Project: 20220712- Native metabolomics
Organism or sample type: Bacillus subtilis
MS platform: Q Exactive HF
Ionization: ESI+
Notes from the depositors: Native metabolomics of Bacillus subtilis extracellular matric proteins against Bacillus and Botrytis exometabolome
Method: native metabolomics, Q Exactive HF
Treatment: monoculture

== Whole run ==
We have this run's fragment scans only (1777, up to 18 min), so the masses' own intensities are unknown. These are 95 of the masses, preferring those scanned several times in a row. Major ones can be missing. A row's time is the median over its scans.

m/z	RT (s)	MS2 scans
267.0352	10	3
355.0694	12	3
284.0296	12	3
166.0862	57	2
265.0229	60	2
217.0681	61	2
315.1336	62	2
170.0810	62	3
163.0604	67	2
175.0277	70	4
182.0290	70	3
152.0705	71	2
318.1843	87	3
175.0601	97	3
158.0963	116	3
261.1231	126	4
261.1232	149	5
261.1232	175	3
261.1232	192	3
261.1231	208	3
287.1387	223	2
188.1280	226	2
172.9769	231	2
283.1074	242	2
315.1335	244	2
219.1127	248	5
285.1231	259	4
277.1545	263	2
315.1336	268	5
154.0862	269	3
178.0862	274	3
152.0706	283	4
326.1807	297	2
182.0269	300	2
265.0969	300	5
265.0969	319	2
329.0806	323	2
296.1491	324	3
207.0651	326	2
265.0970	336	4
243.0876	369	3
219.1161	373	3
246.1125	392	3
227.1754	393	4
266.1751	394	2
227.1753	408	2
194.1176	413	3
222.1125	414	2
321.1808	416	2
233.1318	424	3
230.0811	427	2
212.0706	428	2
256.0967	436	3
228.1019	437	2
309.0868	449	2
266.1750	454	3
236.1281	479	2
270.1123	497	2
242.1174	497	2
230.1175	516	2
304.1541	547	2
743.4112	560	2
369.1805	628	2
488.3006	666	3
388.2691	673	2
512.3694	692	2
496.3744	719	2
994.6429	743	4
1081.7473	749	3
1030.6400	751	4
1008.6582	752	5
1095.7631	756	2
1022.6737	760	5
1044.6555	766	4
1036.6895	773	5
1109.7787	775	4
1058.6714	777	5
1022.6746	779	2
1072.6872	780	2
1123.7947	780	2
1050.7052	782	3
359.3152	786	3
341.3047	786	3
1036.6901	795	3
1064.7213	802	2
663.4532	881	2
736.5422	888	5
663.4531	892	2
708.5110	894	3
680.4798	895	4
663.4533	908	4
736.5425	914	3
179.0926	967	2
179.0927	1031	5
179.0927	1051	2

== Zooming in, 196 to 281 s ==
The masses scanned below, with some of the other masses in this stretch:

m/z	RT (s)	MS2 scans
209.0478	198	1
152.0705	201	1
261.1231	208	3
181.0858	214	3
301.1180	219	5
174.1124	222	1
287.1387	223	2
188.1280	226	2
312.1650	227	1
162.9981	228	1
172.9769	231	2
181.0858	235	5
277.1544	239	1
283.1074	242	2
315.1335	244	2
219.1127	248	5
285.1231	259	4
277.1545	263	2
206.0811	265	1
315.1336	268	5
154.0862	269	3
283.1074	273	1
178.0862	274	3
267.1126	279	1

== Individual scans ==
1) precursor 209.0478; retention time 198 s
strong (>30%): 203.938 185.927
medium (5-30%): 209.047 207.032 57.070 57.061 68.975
Reads as inorganic or metal-containing ion. Estimated probability 0.80.

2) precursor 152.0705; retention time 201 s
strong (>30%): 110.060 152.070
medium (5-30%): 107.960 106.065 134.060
Tentatively Acetaminophen, CC(=O)Nc1ccc(O)cc1 (C8H9NO2, [M+H]+). Estimated probability 0.68.
Candidates for C8H9NO2 [M+H]+, with the chance of each:
- Acetaminophen, CC(=O)Nc1ccc(O)cc1 (68%)
- not listed (32%)
Peaks:
- 106.065 C7H8N+ loss of CH2O2
- 110.060 C6H8NO+ loss of C2H2O
- 134.060 C8H8NO+ loss of H2O
- 152.070 C8H10NO2+ (precursor)

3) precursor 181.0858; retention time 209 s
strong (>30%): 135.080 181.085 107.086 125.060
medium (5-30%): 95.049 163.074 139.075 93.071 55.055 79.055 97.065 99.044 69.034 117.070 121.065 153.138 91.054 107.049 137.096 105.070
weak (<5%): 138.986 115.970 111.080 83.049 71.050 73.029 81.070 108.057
Composition C10H13O3+; not identified further. Estimated probability 1.00.
Peaks:
- 55.055 C4H7+
- 69.034 C4H5O+
- 79.055 C6H7+
- 91.054 C7H7+ loss of C3H6O3
- 93.071 C7H9+ loss of C3H4O3
- 95.049 C6H7O+ loss of C4H6O2
- 97.065 C6H9O+ loss of C4H4O2
- 99.044 C5H7O2+ loss of C5H6O
- 105.070 C8H9+ loss of C2H4O3
- 107.049 C7H7O+ loss of C3H6O2
- 107.086 C8H11+ loss of C2H2O3
- 117.070 C9H9+ loss of CH2O2 + H2O
- 121.065 C8H9O+ loss of C2H4O2
- 125.060 C7H9O2+ loss of C3H4O
- 135.080 C9H11O+ loss of CH2O2
- 137.096 C9H13O+ loss of CO2
- 139.075 C8H11O2+ loss of C2H2O
- 181.085 C10H13O3+ (precursor)

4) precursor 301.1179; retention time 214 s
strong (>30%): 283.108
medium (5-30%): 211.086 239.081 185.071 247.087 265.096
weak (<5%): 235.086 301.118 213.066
Tentatively 3,4,5-trihydroxy-1-(9H-pyrido[3,4-b]indol-1-yl)pentan-1-one, O=C(CC(O)C(O)CO)c1nccc2c1[nH]c1ccccc12 (C16H16N2O4, [M+H]+). Estimated probability 0.64.
Candidates for C16H16N2O4 [M+H]+, with the chance of each:
- 3,4,5-trihydroxy-1-(9H-pyrido[3,4-b]indol-1-yl)pentan-1-one, O=C(CC(O)C(O)CO)c1nccc2c1[nH]c1ccccc12 (64%)
- 3,4,5-trihydroxy-2-(9H-pyrido[3,4-b]indol-1-yl)pentanal, O=CC(c1nccc2c1[nH]c1ccccc12)C(O)C(O)CO (3%)
- not listed (33%)
Peaks:
- 185.071 C11H9N2O+
- 211.086 C13H11N2O+ loss of C3H6O3
- 213.066 C12H9N2O2+ loss of C4H8O2
- 235.086 C15H11N2O+
- 239.081 C14H11N2O2+ loss of C2H6O2
- 247.087 C16H11N2O+ loss of 3 H2O
- 283.108 C16H15N2O3+ loss of H2O
- 301.118 C16H17N2O4+ (precursor)

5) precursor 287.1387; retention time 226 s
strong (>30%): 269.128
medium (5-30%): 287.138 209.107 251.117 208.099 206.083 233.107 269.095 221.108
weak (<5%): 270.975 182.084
Ion C16H19N2O3+, likely [M+H]+ of C16H18N2O3; structure open. Estimated probability 0.98.
Candidates for C16H18N2O3 [M+H]+, with the chance of each:
- OCC(O)C(O)CCc1nccc2c1[nH]c1ccccc12 (in silico) (11%)
- not listed (89%)
Peaks:
- 209.107 C14H13N2+ loss of C2H6O3
- 221.108 C15H13N2+
- 233.107 C16H13N2+ loss of 3 H2O
- 269.128 C16H17N2O2+ loss of H2O
- 287.138 C16H19N2O3+ (precursor)

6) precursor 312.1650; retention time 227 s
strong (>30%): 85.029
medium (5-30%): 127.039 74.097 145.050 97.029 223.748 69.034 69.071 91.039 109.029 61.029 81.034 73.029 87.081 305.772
Composition C12H26NO8+; not identified further. Estimated probability 1.00.
Peaks:
- 61.029 C2H5O2+
- 69.034 C4H5O+
- 69.071 C5H9+
- 73.029 C3H5O2+
- 81.034 C5H5O+
- 85.029 C4H5O2+
- 87.081 C5H11O+
- 91.039 C3H7O3+
- 97.029 C5H5O2+
- 109.029 C6H5O2+
- 127.039 C6H7O3+
- 145.050 C6H9O4+

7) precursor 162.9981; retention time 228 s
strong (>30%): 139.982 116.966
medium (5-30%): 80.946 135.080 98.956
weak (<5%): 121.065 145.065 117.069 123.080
Reads as inorganic or metal-containing ion. Estimated probability 0.80.

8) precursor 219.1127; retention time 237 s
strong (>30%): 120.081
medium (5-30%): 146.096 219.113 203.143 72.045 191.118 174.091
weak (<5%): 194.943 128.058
Composition C12H15N2O2+; not identified further. Estimated probability 1.00.
Candidates for C12H14N2O2 [M+H]+, with the chance of each:
- Cyclo(L-Phe-Ala), CC1NC(=O)C(Cc2ccccc2)NC1=O (46%)
- not listed (54%)
Peaks:
- 72.045 C3H6NO+
- 120.081 C8H10N+ loss of C4H5NO2
- 146.096 C10H12N+ loss of C2H3NO2
- 174.091 C11H12NO+ loss of CH3NO
- 191.118 C11H15N2O+ loss of CO
- 219.113 C12H15N2O2+ (precursor)

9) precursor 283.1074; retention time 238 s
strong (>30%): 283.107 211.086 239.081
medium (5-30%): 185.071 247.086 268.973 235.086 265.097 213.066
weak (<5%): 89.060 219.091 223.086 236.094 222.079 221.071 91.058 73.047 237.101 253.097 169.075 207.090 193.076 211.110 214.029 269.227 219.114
Ion C16H15N2O3+, likely [M+H]+ of C16H14N2O3; structure open. Estimated probability 0.86.
Peaks:
- 169.075 C11H9N2+
- 185.071 C11H9N2O+ loss of C5H6O2
- 211.086 C13H11N2O+ loss of C3H4O2
- 213.066 C12H9N2O2+ loss of C4H6O
- 221.071 C14H9N2O+ loss of C2H6O2
- 223.086 C14H11N2O+ loss of C2H4O2
- 235.086 C15H11N2O+ loss of CH4O2
- 239.081 C14H11N2O2+ loss of C2H4O
- 247.086 C16H11N2O+ loss of 2 H2O
- 253.097 C15H13N2O2+ loss of CH2O
- 265.097 C16H13N2O2+ loss of H2O
- 283.107 C16H15N2O3+ (precursor)

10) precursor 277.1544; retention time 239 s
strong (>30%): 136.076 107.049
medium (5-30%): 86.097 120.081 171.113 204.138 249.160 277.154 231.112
Putatively Cyclo(Tyr-Leu) (C15H20N2O3, [M+H]+): CC(C)CC1NC(=O)C(Cc2ccc(O)cc2)NC1=O Isomers are not excluded.
Peaks:
- 86.097 C5H12N+
- 107.049 C7H7O+
- 136.076 C8H10NO+
- 171.113 C8H15N2O2+
- 204.138 C13H18NO+ loss of C2H3NO2
- 277.154 C15H21N2O3+ (precursor)

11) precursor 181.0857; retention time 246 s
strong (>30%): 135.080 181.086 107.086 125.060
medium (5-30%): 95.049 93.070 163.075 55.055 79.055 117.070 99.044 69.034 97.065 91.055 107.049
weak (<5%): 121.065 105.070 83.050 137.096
Composition C10H13O3+; not identified further. Estimated probability 1.00.
Peaks:
- 55.055 C4H7+
- 69.034 C4H5O+
- 79.055 C6H7+
- 91.055 C7H7+ loss of C3H6O3
- 93.070 C7H9+ loss of C3H4O3
- 95.049 C6H7O+ loss of C4H6O2
- 97.065 C6H9O+ loss of C4H4O2
- 99.044 C5H7O2+ loss of C5H6O
- 105.070 C8H9+ loss of C2H4O3
- 107.049 C7H7O+ loss of C3H6O2
- 107.086 C8H11+ loss of C2H2O3
- 117.070 C9H9+ loss of CH2O2 + H2O
- 121.065 C8H9O+ loss of C2H4O2
- 125.060 C7H9O2+ loss of C3H4O
- 135.080 C9H11O+ loss of CH2O2
- 163.075 C10H11O2+ loss of H2O
- 181.086 C10H13O3+ (precursor)

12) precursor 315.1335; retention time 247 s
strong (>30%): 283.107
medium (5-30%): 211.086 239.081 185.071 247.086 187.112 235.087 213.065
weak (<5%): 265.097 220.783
Ion C17H19N2O4+, likely [M+H]+ of C17H18N2O4; structure open. Estimated probability 0.98. Likely class: Harmala alkaloids.
Candidates for C17H18N2O4 [M+H]+, with the chance of each:
- COC(CC(=O)c1nccc2c1[nH]c1ccccc12)C(O)CO (in silico) (18%)
- not listed (82%)
Peaks:
- 185.071 C11H9N2O+
- 187.112 C13H15O+
- 211.086 C13H11N2O+
- 213.065 C12H9N2O2+
- 235.087 C15H11N2O+
- 239.081 C14H11N2O2+ loss of C3H8O2
- 247.086 C16H11N2O+
- 265.097 C16H13N2O2+
- 283.107 C16H15N2O3+ loss of CH4O

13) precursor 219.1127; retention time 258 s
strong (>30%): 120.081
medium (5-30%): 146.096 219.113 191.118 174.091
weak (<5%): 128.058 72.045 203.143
Composition C12H15N2O2+; not identified further. Estimated probability 1.00.
Candidates for C12H14N2O2 [M+H]+, with the chance of each:
- Cyclo(L-Phe-Ala), CC1NC(=O)C(Cc2ccccc2)NC1=O (46%)
- not listed (54%)
Peaks:
- 72.045 C3H6NO+
- 120.081 C8H10N+ loss of C4H5NO2
- 146.096 C10H12N+ loss of C2H3NO2
- 174.091 C11H12NO+ loss of CH3NO
- 191.118 C11H15N2O+ loss of CO
- 219.113 C12H15N2O2+ (precursor)

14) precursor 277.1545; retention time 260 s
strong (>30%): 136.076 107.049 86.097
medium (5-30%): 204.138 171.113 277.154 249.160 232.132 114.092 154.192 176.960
Level 2: Cyclo(Tyr-Leu) | C15H20N2O3 | [M+H]+ | CC(C)CC1NC(=O)C(Cc2ccc(O)cc2)NC1=O Stereochemistry is not determined.
Peaks:
- 86.097 C5H12N+
- 107.049 C7H7O+
- 136.076 C8H10NO+
- 171.113 C8H15N2O2+
- 204.138 C13H18NO+ loss of C2H3NO2
- 277.154 C15H21N2O3+ (precursor)

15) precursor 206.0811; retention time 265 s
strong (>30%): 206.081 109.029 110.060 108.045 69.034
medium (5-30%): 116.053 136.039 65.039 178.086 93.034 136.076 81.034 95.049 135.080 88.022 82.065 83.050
Composition C11H12NO3+; not identified further. Estimated probability 0.98.
Candidates for C11H11NO3 [M+H]+, with the chance of each:
- 1-(4-hydroxyphenyl)-3-methylpyrrolidine-2,5-dione, CC1CC(=O)N(c2ccc(O)cc2)C1=O (16%)
- 1-(4-hydroxyphenyl)piperidine-2,6-dione, O=C1CCCC(=O)N1c1ccc(O)cc1 (3%)
- not listed (81%)
Peaks:
- 65.039 C5H5+
- 69.034 C4H5O+
- 81.034 C5H5O+
- 82.065 C5H8N+
- 83.050 C5H7O+
- 93.034 C6H5O+
- 95.049 C6H7O+
- 108.045 C6H6NO+ loss of C5H6O2
- 109.029 C6H5O2+ loss of C5H7NO
- 110.060 C6H8NO+ loss of C5H4O2
- 135.080 C9H11O+ loss of C2HNO2
- 136.039 C7H6NO2+ loss of C4H6O
- 136.076 C8H10NO+ loss of C3H2O2
- 178.086 C10H12NO2+ loss of CO
- 206.081 C11H12NO3+ (precursor)

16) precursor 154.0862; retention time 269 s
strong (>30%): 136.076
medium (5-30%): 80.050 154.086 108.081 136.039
Ion C8H12NO2+, likely [M+H]+ of C8H11NO2; structure open. Estimated probability 0.82.
Candidates for C8H11NO2 [M+H]+, with the chance of each:
- 1-[5-(hydroxymethyl)-1H-pyrrol-2-yl]propan-1-one, CCC(=O)c1ccc(CO)[nH]1 (7%)
- 4-(1H-pyrrol-2-yl)butanoic acid, O=C(O)CCCc1ccc[nH]1 (4%)
- not listed (89%)
Peaks:
- 80.050 C5H6N+ loss of C3H6O2
- 108.081 C7H10N+ loss of CH2O2
- 136.076 C8H10NO+ loss of H2O
- 154.086 C8H12NO2+ (precursor)

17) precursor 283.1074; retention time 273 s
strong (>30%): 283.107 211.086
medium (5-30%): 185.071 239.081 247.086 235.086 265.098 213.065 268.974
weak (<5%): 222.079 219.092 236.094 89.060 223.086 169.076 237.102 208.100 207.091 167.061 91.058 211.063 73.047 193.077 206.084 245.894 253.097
Composition C16H15N2O3+; not identified further. Estimated probability 1.00.
Peaks:
- 167.061 C11H7N2+
- 169.076 C11H9N2+
- 185.071 C11H9N2O+ loss of C5H6O2
- 207.091 C14H11N2+ loss of C2H4O3
- 211.086 C13H11N2O+ loss of C3H4O2
- 213.065 C12H9N2O2+ loss of C4H6O
- 219.092 C15H11N2+ loss of CH2O2 + H2O
- 222.079 C14H10N2O+•
- 235.086 C15H11N2O+ loss of CH4O2
- 236.094 C15H12N2O+•
- 237.102 C15H13N2O+ loss of CH2O2
- 239.081 C14H11N2O2+ loss of C2H4O
- 247.086 C16H11N2O+ loss of 2 H2O
- 265.098 C16H13N2O2+ loss of H2O
- 283.107 C16H15N2O3+ (precursor)

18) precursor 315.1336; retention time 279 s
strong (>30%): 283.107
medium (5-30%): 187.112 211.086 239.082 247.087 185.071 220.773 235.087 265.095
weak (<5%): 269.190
Ion C17H19N2O4+, likely [M+H]+ of C17H18N2O4; structure open. Estimated probability 0.83.
Peaks:
- 185.071 C11H9N2O+
- 187.112 C13H15O+
- 211.086 C13H11N2O+
- 235.087 C15H11N2O+
- 239.082 C14H11N2O2+ loss of C3H8O2
- 247.087 C16H11N2O+
- 283.107 C16H15N2O3+ loss of CH4O

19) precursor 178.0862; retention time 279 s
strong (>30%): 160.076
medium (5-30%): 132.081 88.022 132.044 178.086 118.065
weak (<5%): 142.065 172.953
Ion C10H12NO2+, likely [M+H]+ of C10H11NO2; structure open. Estimated probability 0.89.
Candidates for C10H11NO2 [M+H]+, with the chance of each:
- 3-(2-hydroxyethyl)-1,3-dihydroindol-2-one, O=C1Nc2ccccc2C1CCO (9%)
- 3-hydroxy-1,3,4,5-tetrahydro-1-benzazepin-2-one, O=C1Nc2ccccc2CCC1O (8%)
- 3a-Hydroxyfuroindoline, OC12CCOC1Nc1ccccc12 (4%)
- CC1c2ccccc2NC(=O)C1O (in silico) (3%)
- not listed (76%)
Peaks:
- 118.065 C8H8N+ loss of C2H4O2
- 132.044 C8H6NO+ loss of C2H6O
- 132.081 C9H10N+ loss of CH2O2
- 142.065 C10H8N+ loss of 2 H2O
- 160.076 C10H10NO+ loss of H2O
- 178.086 C10H12NO2+ (precursor)

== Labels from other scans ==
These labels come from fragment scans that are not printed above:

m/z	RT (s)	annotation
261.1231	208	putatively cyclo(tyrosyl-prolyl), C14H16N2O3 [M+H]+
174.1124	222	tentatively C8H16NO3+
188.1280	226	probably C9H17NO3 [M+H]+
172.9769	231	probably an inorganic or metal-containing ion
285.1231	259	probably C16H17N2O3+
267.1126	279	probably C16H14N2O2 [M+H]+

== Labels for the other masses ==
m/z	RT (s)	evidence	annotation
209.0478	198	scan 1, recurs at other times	probably an inorganic or metal-containing ion (perhaps background, or a peak's tail)
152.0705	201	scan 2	tentatively Acetaminophen, C8H9NO2 [M+H]+
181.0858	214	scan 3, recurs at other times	C10H13O3+ (perhaps background, or a peak's tail)
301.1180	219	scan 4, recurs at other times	tentatively 3,4,5-trihydroxy-1-(9H-pyrido[3,4-b]indol-1-yl)pentan-1-one, C16H16N2O4 [M+H]+ (perhaps background, or a peak's tail)
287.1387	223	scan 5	probably C16H18N2O3 [M+H]+
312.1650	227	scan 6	C12H26NO8+
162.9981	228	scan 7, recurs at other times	probably an inorganic or metal-containing ion (perhaps background, or a peak's tail)
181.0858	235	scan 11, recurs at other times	C10H13O3+ (perhaps background, or a peak's tail)
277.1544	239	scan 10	putatively Cyclo(Tyr-Leu) or an isomer, C15H20N2O3 [M+H]+
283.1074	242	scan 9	probably C16H14N2O3 [M+H]+
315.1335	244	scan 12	probably C17H18N2O4 [M+H]+
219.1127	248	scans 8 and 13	C12H15N2O2+
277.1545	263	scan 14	putatively Cyclo(Tyr-Leu) or an isomer, C15H20N2O3 [M+H]+
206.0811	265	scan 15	C11H12NO3+
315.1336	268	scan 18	probably C17H18N2O4 [M+H]+
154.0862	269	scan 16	probably C8H11NO2 [M+H]+
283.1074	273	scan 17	C16H15N2O3+
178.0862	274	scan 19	probably C10H11NO2 [M+H]+